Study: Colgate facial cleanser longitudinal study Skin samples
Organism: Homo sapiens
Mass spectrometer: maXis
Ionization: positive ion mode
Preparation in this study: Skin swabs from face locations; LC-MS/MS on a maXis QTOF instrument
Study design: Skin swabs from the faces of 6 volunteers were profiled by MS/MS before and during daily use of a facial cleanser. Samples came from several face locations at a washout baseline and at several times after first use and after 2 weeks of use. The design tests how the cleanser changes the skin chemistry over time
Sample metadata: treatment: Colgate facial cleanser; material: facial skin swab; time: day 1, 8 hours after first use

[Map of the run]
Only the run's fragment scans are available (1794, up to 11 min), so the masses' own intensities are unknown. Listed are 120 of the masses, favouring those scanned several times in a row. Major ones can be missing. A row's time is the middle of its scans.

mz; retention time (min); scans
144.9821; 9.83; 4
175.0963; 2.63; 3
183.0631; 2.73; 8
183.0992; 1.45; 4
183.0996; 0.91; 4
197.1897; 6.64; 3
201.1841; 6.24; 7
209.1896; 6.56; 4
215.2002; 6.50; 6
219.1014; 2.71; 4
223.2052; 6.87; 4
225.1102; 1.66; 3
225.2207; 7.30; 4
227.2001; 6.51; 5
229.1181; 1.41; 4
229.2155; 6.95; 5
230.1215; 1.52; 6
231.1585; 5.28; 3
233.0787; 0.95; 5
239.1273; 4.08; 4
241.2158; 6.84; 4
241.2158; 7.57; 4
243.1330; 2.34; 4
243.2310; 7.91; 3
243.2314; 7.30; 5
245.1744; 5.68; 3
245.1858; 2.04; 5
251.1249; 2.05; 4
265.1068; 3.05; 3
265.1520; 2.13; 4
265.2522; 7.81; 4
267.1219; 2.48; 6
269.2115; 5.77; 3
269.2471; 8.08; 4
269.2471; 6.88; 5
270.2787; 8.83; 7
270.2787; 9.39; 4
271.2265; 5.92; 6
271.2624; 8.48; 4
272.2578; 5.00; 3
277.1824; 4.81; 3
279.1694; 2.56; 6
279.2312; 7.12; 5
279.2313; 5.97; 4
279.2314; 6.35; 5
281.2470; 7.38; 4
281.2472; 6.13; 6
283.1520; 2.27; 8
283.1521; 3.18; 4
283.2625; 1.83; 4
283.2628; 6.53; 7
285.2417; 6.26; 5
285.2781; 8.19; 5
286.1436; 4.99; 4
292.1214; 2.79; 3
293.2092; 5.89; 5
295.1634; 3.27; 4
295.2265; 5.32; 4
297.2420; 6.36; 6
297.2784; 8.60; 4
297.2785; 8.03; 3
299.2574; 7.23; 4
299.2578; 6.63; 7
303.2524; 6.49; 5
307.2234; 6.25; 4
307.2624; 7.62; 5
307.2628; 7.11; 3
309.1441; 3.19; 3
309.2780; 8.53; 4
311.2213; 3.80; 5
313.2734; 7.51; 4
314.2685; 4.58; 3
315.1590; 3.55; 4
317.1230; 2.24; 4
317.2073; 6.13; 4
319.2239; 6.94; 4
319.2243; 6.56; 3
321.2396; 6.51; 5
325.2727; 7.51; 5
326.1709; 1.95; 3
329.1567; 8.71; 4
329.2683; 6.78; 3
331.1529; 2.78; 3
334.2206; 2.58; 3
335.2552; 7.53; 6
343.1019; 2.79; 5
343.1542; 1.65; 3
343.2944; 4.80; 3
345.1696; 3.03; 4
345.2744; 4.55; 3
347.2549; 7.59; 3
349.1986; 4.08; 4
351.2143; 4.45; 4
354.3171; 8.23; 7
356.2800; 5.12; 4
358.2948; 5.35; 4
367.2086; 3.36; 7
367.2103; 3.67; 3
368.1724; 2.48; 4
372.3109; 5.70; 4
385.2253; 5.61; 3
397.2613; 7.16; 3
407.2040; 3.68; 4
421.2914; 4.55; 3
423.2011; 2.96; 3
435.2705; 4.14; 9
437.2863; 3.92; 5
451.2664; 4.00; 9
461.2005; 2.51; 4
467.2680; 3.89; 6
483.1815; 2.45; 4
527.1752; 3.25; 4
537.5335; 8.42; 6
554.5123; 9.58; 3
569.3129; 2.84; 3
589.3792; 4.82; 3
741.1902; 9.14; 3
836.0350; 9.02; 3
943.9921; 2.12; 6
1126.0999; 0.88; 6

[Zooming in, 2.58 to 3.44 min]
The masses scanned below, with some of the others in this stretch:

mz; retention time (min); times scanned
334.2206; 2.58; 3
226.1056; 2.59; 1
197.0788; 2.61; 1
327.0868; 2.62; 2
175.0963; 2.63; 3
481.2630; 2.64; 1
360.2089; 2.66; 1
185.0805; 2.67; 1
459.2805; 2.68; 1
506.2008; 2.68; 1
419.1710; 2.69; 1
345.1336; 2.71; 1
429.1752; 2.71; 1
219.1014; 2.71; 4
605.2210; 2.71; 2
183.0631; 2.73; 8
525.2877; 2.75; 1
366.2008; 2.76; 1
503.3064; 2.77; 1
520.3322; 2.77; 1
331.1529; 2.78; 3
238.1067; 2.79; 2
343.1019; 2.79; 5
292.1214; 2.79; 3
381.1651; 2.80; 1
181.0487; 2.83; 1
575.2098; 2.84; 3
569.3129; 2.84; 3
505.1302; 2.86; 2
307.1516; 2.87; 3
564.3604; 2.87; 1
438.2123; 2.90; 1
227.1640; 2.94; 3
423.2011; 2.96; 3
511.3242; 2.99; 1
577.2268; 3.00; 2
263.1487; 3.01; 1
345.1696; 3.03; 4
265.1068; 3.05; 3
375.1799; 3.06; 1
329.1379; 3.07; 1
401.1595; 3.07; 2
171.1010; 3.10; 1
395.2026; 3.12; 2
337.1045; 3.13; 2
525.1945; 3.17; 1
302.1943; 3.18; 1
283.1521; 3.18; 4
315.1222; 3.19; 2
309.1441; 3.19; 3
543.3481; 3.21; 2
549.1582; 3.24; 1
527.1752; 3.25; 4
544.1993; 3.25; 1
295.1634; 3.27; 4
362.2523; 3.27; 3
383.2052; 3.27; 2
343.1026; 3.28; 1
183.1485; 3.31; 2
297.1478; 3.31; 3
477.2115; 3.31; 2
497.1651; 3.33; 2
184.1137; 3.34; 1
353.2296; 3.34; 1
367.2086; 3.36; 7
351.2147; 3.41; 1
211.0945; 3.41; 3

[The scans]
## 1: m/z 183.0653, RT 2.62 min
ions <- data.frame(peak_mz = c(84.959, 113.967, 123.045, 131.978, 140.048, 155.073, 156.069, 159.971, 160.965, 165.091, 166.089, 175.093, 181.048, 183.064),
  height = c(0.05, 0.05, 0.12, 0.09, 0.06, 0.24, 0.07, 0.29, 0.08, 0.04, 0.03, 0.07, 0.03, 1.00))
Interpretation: C9H11O4+; most likely C9H10O4 as [M+H]+. No structure assigned.

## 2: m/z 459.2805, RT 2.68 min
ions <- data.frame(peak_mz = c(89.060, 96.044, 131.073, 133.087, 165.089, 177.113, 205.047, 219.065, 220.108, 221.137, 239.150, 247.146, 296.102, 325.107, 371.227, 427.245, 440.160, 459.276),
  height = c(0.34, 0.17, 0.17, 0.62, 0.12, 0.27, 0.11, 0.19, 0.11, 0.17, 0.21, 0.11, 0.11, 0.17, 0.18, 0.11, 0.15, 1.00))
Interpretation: The ion is C20H43O11+.

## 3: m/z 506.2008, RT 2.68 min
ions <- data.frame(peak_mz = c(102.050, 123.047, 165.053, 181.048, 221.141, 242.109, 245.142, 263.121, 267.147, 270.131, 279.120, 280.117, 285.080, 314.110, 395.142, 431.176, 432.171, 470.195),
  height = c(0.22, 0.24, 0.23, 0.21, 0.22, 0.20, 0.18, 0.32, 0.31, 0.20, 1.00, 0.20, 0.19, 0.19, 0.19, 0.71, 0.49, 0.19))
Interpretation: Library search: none. No formula scored well.

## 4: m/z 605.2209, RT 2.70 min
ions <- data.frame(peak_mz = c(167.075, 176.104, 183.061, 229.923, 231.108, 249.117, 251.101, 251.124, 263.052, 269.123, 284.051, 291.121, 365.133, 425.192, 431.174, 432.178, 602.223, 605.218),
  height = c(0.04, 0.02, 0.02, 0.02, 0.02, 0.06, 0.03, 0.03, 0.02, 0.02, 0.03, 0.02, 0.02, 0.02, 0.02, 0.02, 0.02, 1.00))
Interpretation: Tentative composition C28H38NaO13+. This scan alone may not settle the call. (p = 0.83).
Assigned peaks: m/z 183.061 C7H12NaO4+; m/z 251.124 C12H20NaO4+; m/z 263.052 C11H12NaO6+; m/z 269.123 C10H21O8+; m/z 365.133 C20H22NaO5+; m/z 431.174 C16H31O13+ loss of C12H7Na; m/z 605.218 C28H38NaO13+ (precursor)

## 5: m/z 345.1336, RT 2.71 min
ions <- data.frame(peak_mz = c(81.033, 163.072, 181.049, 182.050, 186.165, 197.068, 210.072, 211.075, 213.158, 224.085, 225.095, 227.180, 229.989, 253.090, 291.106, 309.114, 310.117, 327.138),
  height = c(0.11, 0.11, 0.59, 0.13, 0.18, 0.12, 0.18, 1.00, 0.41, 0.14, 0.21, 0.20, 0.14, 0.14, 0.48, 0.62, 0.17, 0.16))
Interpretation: C19H21O6+; most likely C19H20O6 as [M+H]+. No structure assigned.

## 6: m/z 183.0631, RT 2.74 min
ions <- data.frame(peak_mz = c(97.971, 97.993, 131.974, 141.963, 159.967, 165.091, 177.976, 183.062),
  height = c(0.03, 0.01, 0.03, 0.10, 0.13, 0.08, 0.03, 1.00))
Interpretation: Tentative composition C7H12NaO4+. This ion alone may not settle the call.

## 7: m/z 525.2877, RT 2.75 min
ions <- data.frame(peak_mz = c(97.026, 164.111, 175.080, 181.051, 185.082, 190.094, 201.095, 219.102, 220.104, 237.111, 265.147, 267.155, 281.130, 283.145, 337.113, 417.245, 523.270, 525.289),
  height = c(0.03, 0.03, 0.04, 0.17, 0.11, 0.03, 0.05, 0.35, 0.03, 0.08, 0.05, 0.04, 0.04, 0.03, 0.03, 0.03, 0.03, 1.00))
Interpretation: [M+Na]+ of C22H46O12, probably undecaethylene glycol, OCCOCCOCCOCCOCCOCCOCCOCCOCCOCCOCCO. This ion alone may not settle the call. (p = 0.76).
Assigned peaks: m/z 97.026 C3H6NaO2+; m/z 185.082 C9H13O4+; m/z 219.102 C13H15O3+; m/z 337.113 C11H22NaO10+ loss of C11H24O2; m/z 525.289 C22H46NaO12+ (precursor)

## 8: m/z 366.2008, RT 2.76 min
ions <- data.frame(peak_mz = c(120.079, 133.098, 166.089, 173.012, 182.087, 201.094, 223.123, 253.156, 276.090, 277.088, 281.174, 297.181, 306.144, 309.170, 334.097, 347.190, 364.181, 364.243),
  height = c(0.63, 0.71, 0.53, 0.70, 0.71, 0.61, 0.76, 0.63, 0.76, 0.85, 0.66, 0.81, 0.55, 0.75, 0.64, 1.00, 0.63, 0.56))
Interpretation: Tentative composition C18H28N3O5+. This scan alone may not settle the call.

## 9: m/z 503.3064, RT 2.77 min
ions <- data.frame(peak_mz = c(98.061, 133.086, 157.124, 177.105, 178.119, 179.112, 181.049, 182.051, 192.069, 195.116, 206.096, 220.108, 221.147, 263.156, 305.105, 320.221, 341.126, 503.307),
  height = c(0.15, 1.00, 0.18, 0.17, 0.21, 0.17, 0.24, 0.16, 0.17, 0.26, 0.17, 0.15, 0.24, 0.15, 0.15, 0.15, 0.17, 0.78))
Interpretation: Appears at about the same time as scan 7, and the two masses fit one molecule, C22H46O12, as [M+Na]+ there and [M+H]+ here. That would make the ion C22H47O12+.

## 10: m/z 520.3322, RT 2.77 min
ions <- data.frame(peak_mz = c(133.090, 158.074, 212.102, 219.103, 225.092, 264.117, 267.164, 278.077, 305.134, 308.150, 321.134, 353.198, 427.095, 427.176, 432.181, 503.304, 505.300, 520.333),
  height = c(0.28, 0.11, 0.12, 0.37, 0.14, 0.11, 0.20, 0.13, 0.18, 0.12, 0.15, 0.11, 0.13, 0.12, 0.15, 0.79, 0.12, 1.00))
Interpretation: Comes out with scan 7, and together they fit one molecule, C22H46O12, as [M+Na]+ there and [M+NH4]+ here. So this ion is probably C22H50NO12+.

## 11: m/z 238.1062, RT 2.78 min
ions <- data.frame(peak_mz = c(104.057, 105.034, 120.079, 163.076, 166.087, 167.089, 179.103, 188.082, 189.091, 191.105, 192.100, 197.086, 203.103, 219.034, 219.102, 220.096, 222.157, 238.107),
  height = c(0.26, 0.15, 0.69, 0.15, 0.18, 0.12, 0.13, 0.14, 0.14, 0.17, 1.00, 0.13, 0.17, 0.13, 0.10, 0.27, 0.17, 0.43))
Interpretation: Tentatively N-lactoyl-phenylalanine, CC(O)C(=O)NC(Cc1ccccc1)C(=O)O (C12H15NO4, [M+H]+). (p = 0.54). Likely class: Carboxylic acids and derivatives.
Ranked candidates for C12H15NO4 [M+H]+: N-lactoyl-phenylalanine, CC(O)C(=O)NC(Cc1ccccc1)C(=O)O 54%; 2-[(2-methoxyacetyl)amino]-3-phenylpropanoic acid, COCC(=O)NC(Cc1ccccc1)C(=O)O 5%; not listed 41%
Assigned peaks: m/z 105.034 C7H5O+ loss of C5H11NO3; m/z 163.076 C10H11O2+ loss of C2H5NO2; m/z 166.087 C9H12NO2+ loss of C3H4O2; m/z 192.100 C11H14NO2+ loss of CH2O2; m/z 220.096 C12H14NO3+ loss of H2O; m/z 238.107 C12H16NO4+ (precursor)

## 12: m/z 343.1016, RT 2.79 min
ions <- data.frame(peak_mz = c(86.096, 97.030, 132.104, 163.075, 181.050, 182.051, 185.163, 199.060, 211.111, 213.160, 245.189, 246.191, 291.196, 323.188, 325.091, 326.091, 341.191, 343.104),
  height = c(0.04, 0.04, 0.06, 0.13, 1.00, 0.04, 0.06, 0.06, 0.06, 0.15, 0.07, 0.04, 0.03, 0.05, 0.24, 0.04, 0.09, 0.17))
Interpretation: C15H19O9+; most likely C15H18O9 as [M+H]+. No structure assigned. This scan alone may not settle the call. (p = 0.77).
Assigned peaks: m/z 163.075 C10H11O2+ loss of C5H8O7; m/z 181.050 C9H9O4+ loss of C6H10O5; m/z 199.060 C9H11O5+ loss of C6H8O4; m/z 325.091 C15H17O8+ loss of H2O; m/z 343.104 C15H19O9+ (precursor)

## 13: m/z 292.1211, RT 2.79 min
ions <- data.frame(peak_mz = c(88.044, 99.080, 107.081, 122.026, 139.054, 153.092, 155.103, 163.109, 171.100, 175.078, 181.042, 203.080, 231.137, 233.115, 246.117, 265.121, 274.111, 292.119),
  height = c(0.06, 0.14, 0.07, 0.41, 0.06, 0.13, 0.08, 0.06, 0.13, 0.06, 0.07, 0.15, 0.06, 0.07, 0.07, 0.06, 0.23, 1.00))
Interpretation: C12H22NO5S+; most likely C12H21NO5S as [M+H]+. No structure assigned.

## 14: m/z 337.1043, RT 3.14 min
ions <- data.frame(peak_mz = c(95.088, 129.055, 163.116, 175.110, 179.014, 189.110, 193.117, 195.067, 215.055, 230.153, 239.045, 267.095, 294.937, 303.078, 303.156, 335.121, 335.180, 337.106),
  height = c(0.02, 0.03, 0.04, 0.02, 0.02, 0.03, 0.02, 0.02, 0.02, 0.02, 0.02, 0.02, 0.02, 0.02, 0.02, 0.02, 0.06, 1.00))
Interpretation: The ion is C18H18NaO5+. This ion alone may not settle the call.

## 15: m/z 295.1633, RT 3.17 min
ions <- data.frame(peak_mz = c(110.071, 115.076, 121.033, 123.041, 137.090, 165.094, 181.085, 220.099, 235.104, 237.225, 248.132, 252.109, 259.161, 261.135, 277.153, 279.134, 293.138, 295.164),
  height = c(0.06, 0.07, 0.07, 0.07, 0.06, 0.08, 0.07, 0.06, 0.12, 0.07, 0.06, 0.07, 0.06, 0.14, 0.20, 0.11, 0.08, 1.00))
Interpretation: Tentative composition C15H23N2O4+. This scan alone may not settle the call.

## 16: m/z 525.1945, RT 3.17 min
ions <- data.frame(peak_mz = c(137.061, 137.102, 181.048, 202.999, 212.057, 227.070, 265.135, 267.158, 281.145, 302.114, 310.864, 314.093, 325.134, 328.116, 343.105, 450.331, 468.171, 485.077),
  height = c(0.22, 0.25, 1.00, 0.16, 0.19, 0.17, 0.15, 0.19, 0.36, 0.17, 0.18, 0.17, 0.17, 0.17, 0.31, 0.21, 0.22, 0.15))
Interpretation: Tentative composition C25H33O12+. This scan alone may not settle the call.

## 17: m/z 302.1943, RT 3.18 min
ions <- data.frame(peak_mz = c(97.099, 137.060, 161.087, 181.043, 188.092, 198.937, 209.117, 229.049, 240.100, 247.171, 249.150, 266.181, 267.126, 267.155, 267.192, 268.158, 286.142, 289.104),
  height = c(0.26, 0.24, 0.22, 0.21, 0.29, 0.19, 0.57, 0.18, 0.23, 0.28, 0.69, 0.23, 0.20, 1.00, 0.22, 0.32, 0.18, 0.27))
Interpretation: Tentative composition C15H28NO5+.

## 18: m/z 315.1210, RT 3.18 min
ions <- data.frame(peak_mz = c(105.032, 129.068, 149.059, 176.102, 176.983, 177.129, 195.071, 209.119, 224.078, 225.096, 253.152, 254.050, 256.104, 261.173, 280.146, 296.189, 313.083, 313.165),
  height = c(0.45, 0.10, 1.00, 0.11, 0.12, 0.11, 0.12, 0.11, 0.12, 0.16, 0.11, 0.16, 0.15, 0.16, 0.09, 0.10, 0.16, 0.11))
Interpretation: Tentatively Diethylene glycol dibenzoate, O=C(OCCOCCOC(=O)c1ccccc1)c1ccccc1 (C18H18O5, [M+H]+).

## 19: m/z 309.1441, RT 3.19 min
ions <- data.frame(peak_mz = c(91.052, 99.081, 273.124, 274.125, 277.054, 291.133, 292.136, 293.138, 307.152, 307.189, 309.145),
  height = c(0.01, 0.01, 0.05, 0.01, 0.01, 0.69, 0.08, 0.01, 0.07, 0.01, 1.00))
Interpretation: C15H21N2O5+; most likely C15H20N2O5 as [M+H]+. No structure assigned. (p = 0.83).
Assigned peaks: m/z 273.124 C15H17N2O3+ loss of 2 H2O; m/z 291.133 C15H19N2O4+ loss of H2O; m/z 309.145 C15H21N2O5+ (precursor)

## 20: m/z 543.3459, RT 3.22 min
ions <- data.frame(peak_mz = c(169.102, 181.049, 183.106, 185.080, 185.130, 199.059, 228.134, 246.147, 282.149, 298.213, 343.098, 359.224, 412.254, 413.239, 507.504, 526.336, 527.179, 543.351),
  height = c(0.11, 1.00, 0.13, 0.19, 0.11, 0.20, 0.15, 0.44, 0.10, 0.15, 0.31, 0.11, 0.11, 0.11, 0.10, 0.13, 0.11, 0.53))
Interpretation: Tentative composition C25H47N6O7+. This scan alone may not settle the call. (p = 0.78).
Assigned peaks: m/z 169.102 C13H13+; m/z 181.049 C9H9O4+; m/z 185.080 C9H13O4+; m/z 199.059 C9H11O5+; m/z 228.134 C10H18N3O3+; m/z 282.149 C18H20NO2+; m/z 298.213 C15H28N3O3+; m/z 412.254 C19H34N5O5+ loss of C6H13NO2; m/z 413.239 C19H33N4O6+ loss of C6H14N2O; m/z 543.351 C25H47N6O7+ (precursor)

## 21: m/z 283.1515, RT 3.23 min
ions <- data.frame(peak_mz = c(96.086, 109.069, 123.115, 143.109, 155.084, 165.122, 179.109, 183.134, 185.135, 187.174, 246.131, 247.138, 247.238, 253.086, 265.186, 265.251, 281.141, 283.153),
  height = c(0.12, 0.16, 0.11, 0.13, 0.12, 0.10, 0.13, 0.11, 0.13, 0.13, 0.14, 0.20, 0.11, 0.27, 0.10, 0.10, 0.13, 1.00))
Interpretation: Tentative composition C15H23O5+. This scan alone may not settle the call. Much of the strong signal is not assigned to this ion.

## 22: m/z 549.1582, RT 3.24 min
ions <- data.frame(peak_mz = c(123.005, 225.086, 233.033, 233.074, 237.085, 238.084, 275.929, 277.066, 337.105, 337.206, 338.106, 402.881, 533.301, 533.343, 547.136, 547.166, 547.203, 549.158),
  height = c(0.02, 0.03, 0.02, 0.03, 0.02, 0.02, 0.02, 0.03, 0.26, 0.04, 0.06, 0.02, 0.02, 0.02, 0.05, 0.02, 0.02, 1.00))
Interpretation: Tentative composition C24H30NaO13+. This scan alone may not settle the call. (p = 0.79).
Assigned peaks: m/z 123.005 C4H4NaO3+; m/z 225.086 C13H14NaO2+; m/z 337.105 C18H18NaO5+; m/z 549.158 C24H30NaO13+ (precursor)

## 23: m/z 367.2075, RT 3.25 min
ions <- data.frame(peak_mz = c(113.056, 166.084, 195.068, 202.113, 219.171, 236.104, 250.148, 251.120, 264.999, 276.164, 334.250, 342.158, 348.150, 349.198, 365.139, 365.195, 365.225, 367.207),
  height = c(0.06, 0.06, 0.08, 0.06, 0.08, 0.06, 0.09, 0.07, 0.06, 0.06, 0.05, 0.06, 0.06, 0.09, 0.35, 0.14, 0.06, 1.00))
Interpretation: Tentative composition C18H32NaO6+. This scan alone may not settle the call.

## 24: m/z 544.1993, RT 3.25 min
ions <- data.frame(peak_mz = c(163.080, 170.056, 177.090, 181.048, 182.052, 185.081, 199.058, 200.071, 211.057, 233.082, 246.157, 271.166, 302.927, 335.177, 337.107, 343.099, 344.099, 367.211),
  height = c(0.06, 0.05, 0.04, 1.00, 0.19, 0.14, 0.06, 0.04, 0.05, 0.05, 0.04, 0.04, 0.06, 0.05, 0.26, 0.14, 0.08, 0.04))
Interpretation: [M+NH4]+ of C24H30O13; a weak lead is COc1cc(C(=O)OCC2OC(Oc3cc(OC)c(OC)c(OC)c3)C(O)C(O)C2O)cc(OC)c1O or something close to it. (p = 0.50). Likely class: Tannins. This scan alone may not settle the call.
Ranked candidates for C24H30O13 [M+NH4]+: COc1cc(C(=O)OCC2OC(Oc3cc(OC)c(OC)c(OC)c3)C(O)C(O)C2O)cc(OC)c1O 15%; COc1cc(OC)c(OC2OC(COC(=O)c3cc(OC)c(O)c(OC)c3)C(O)C(O)C2O)c(OC)c1 (in silico) 4%; not listed 81%
Assigned peaks: m/z 177.090 C11H13O2+; m/z 181.048 C9H9O4+; m/z 185.081 C9H13O4+; m/z 199.058 C9H11O5+; m/z 233.082 C13H13O4+; m/z 343.099 C15H19O9+; m/z 344.099 C14H18NO9+; m/z 367.211 C20H31O6+ loss of C4H3NO7

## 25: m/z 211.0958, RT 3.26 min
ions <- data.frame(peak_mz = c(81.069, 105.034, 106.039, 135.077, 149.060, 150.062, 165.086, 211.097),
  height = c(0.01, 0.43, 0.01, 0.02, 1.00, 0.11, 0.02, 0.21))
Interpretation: [M+H]+ of C11H14O4, probably 2-(2-Hydroxyethoxy)ethyl benzoate, O=C(OCCOCCO)c1ccccc1. (p = 0.76). Likely class: Benzene and substituted derivatives.
Ranked candidates for C11H14O4 [M+H]+: 2-(2-Hydroxyethoxy)ethyl benzoate, O=C(OCCOCCO)c1ccccc1 76%; not listed 24%
Assigned peaks: m/z 105.034 C7H5O+ benzoyl; m/z 149.060 C9H9O2+ (piece *CCOC(=O)c1ccccc1); m/z 211.097 C11H15O4+ (precursor)

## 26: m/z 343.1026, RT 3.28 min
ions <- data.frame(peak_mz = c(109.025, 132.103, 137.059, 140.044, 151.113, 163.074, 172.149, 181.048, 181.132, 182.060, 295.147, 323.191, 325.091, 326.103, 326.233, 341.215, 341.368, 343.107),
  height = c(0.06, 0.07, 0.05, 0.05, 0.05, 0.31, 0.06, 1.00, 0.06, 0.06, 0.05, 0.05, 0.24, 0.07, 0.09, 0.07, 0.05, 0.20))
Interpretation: Tentative composition C15H19O9+. May be an in-source fragment. (p = 0.58).
Assigned peaks: m/z 137.059 C8H9O2+; m/z 151.113 C10H15O+ loss of C5H4O8; m/z 163.074 C10H11O2+ loss of C5H8O7; m/z 181.048 C9H9O4+ loss of C6H10O5; m/z 325.091 C15H17O8+ loss of H2O

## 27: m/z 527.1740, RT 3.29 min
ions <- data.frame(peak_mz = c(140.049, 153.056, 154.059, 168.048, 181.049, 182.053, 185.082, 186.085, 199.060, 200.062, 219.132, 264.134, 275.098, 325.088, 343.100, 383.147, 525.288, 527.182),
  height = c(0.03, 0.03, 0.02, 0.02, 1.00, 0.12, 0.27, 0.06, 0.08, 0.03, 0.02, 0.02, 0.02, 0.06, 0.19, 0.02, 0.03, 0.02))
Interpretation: Elutes with scan 24, and together they fit one molecule, C24H30O13, as [M+NH4]+ there and [M+H]+ here. [M+H]+ of C24H30O13; a weak lead is COc1cc(C(=O)OCC2OC(Oc3cc(OC)c(OC)c(OC)c3)C(O)C(O)C2O)cc(OC)c1O or something close to it. (p = 0.52). Likely class: Tannins.
Ranked candidates for C24H30O13 [M+H]+: COc1cc(C(=O)OCC2OC(Oc3cc(OC)c(OC)c(OC)c3)C(O)C(O)C2O)cc(OC)c1O 12%; COc1cc(OC)c(OC2OC(COC(=O)c3cc(OC)c(O)c(OC)c3)C(O)C(O)C2O)c(OC)c1 (in silico) 4%; not listed 84%
Assigned peaks: m/z 181.049 C9H9O4+; m/z 185.082 C9H13O4+; m/z 199.060 C9H11O5+; m/z 343.100 C15H19O9+ loss of C9H12O4

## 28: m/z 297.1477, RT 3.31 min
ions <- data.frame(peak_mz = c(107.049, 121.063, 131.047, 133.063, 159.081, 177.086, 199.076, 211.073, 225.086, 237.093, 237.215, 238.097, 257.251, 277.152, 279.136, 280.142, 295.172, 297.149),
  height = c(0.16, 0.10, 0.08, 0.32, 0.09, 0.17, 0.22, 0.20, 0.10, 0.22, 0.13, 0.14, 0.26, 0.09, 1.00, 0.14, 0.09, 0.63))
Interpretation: C19H21O3+; most likely C19H20O3 as [M+H]+. No structure assigned. This scan alone may not settle the call. (p = 0.77).
Ranked candidates for C19H20O3 [M+H]+: Cryptotanshinone, CC1COC2=C1C(=O)C(=O)c1c2ccc2c1CCCC2(C)C 6%; acerogenin C, O=C1CCCCc2ccc(O)c(c2)Oc2ccc(cc2)CC1 4%; not listed 90%
Assigned peaks: m/z 107.049 C7H7O+ loss of C12H14O2; m/z 159.081 C11H11O+ loss of C8H10O2; m/z 199.076 C13H11O2+ loss of C6H10O; m/z 279.136 C19H19O2+ loss of H2O; m/z 297.149 C19H21O3+ (precursor)

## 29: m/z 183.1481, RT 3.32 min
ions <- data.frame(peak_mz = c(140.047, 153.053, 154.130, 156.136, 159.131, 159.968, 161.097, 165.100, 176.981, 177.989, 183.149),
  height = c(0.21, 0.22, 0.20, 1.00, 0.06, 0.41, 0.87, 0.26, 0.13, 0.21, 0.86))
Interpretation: The ion is C10H19N2O+. This scan alone may not settle the call. Much of the strong signal is not assigned to this ion.

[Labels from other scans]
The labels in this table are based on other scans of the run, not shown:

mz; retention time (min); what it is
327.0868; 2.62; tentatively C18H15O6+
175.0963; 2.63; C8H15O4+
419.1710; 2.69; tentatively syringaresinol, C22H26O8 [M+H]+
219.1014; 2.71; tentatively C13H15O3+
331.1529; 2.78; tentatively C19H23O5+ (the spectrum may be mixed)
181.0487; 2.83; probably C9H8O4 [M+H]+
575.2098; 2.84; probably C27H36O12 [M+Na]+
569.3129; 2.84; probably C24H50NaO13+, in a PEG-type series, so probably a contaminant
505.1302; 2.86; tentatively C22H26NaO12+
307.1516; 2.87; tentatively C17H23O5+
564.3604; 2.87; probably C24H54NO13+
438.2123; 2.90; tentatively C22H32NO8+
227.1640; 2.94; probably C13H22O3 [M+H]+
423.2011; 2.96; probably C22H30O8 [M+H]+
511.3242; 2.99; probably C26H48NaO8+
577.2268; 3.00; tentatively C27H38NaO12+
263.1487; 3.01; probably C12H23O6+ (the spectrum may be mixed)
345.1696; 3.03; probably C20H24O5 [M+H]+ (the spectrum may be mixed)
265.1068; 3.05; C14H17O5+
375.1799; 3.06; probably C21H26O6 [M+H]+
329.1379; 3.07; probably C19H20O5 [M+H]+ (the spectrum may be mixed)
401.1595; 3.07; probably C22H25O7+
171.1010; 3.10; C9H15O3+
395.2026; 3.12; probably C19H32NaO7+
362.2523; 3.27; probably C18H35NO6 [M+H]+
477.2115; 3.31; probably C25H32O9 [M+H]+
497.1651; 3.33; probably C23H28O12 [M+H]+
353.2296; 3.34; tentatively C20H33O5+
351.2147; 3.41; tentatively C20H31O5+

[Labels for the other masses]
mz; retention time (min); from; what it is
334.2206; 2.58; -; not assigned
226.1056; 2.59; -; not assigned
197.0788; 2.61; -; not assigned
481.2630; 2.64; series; probably a PEG-type polymer or detergent, one of a series with steps of C2H4O
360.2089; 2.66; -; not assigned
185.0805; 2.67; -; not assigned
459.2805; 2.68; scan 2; probably C20H43O11+, in a PEG-type series, so probably a contaminant
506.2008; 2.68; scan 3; not assigned
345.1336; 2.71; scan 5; probably C19H20O6 [M+H]+
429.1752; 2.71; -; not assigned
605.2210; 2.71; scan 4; tentatively C28H38NaO13+
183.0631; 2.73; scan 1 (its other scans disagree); probably C9H10O4 [M+H]+
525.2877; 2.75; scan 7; likely undecaethylene glycol, C22H46O12 [M+Na]+, usually a lab contaminant
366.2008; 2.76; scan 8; tentatively C18H28N3O5+
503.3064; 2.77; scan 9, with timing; probably [M+H]+ of the molecule that gives 525.2877 (likely undecaethylene glycol), usually a lab contaminant
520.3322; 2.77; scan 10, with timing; probably [M+NH4]+ of the molecule that gives 525.2877 (likely undecaethylene glycol), usually a lab contaminant
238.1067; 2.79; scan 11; tentatively N-lactoyl-phenylalanine, C12H15NO4 [M+H]+
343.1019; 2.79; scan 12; probably C15H18O9 [M+H]+
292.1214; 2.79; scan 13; probably C12H21NO5S [M+H]+
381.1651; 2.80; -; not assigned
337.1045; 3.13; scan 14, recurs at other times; probably C18H18NaO5+ (perhaps background, or a peak's tail)
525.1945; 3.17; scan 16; tentatively C25H33O12+
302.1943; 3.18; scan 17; tentatively C15H28NO5+
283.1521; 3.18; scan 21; tentatively C15H23O5+ (the spectrum may be mixed)
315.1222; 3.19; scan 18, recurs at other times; tentatively Diethylene glycol dibenzoate, C18H18O5 [M+H]+, usually a lab contaminant (perhaps background, or a peak's tail)
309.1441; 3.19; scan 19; probably C15H20N2O5 [M+H]+
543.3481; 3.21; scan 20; tentatively C25H47N6O7+
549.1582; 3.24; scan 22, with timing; probably [M+Na]+ of the molecule that gives 527.1752 (C24H30O13)
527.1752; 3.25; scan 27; tentatively COc1cc(C(=O)OCC2OC(Oc3cc(OC)c(OC)c(OC)c3)C(O)C(O)C2O)cc(OC)c1O or an isomer, C24H30O13 [M+H]+
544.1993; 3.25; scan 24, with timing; probably [M+NH4]+ of the molecule that gives 527.1752 (C24H30O13)
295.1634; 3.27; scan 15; tentatively C15H23N2O4+
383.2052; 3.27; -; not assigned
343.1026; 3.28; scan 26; tentatively C15H19O9+
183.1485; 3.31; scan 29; probably C10H19N2O+ (the spectrum may be mixed)
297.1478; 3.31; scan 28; probably C19H20O3 [M+H]+
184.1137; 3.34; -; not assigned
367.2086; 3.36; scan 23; tentatively C18H32NaO6+
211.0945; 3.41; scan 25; likely 2-(2-Hydroxyethoxy)ethyl benzoate, C11H14O4 [M+H]+, usually a lab contaminant

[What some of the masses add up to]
- At 2.75 min, 3 masses probably come from one molecule, likely undecaethylene glycol (C22H46O12), usually a lab contaminant: 525.2877 [M+Na]+, 503.3064 [M+H]+ and 520.3322 [M+NH4]+.
- At 3.25 min, 3 masses probably come from one molecule, tentatively COc1cc(C(=O)OCC2OC(Oc3cc(OC)c(OC)c(OC)c3)C(O)C(O)C2O)cc(OC)c1O or an isomer (C24H30O13): 527.1752 [M+H]+, 549.1582 [M+Na]+ and 544.1993 [M+NH4]+.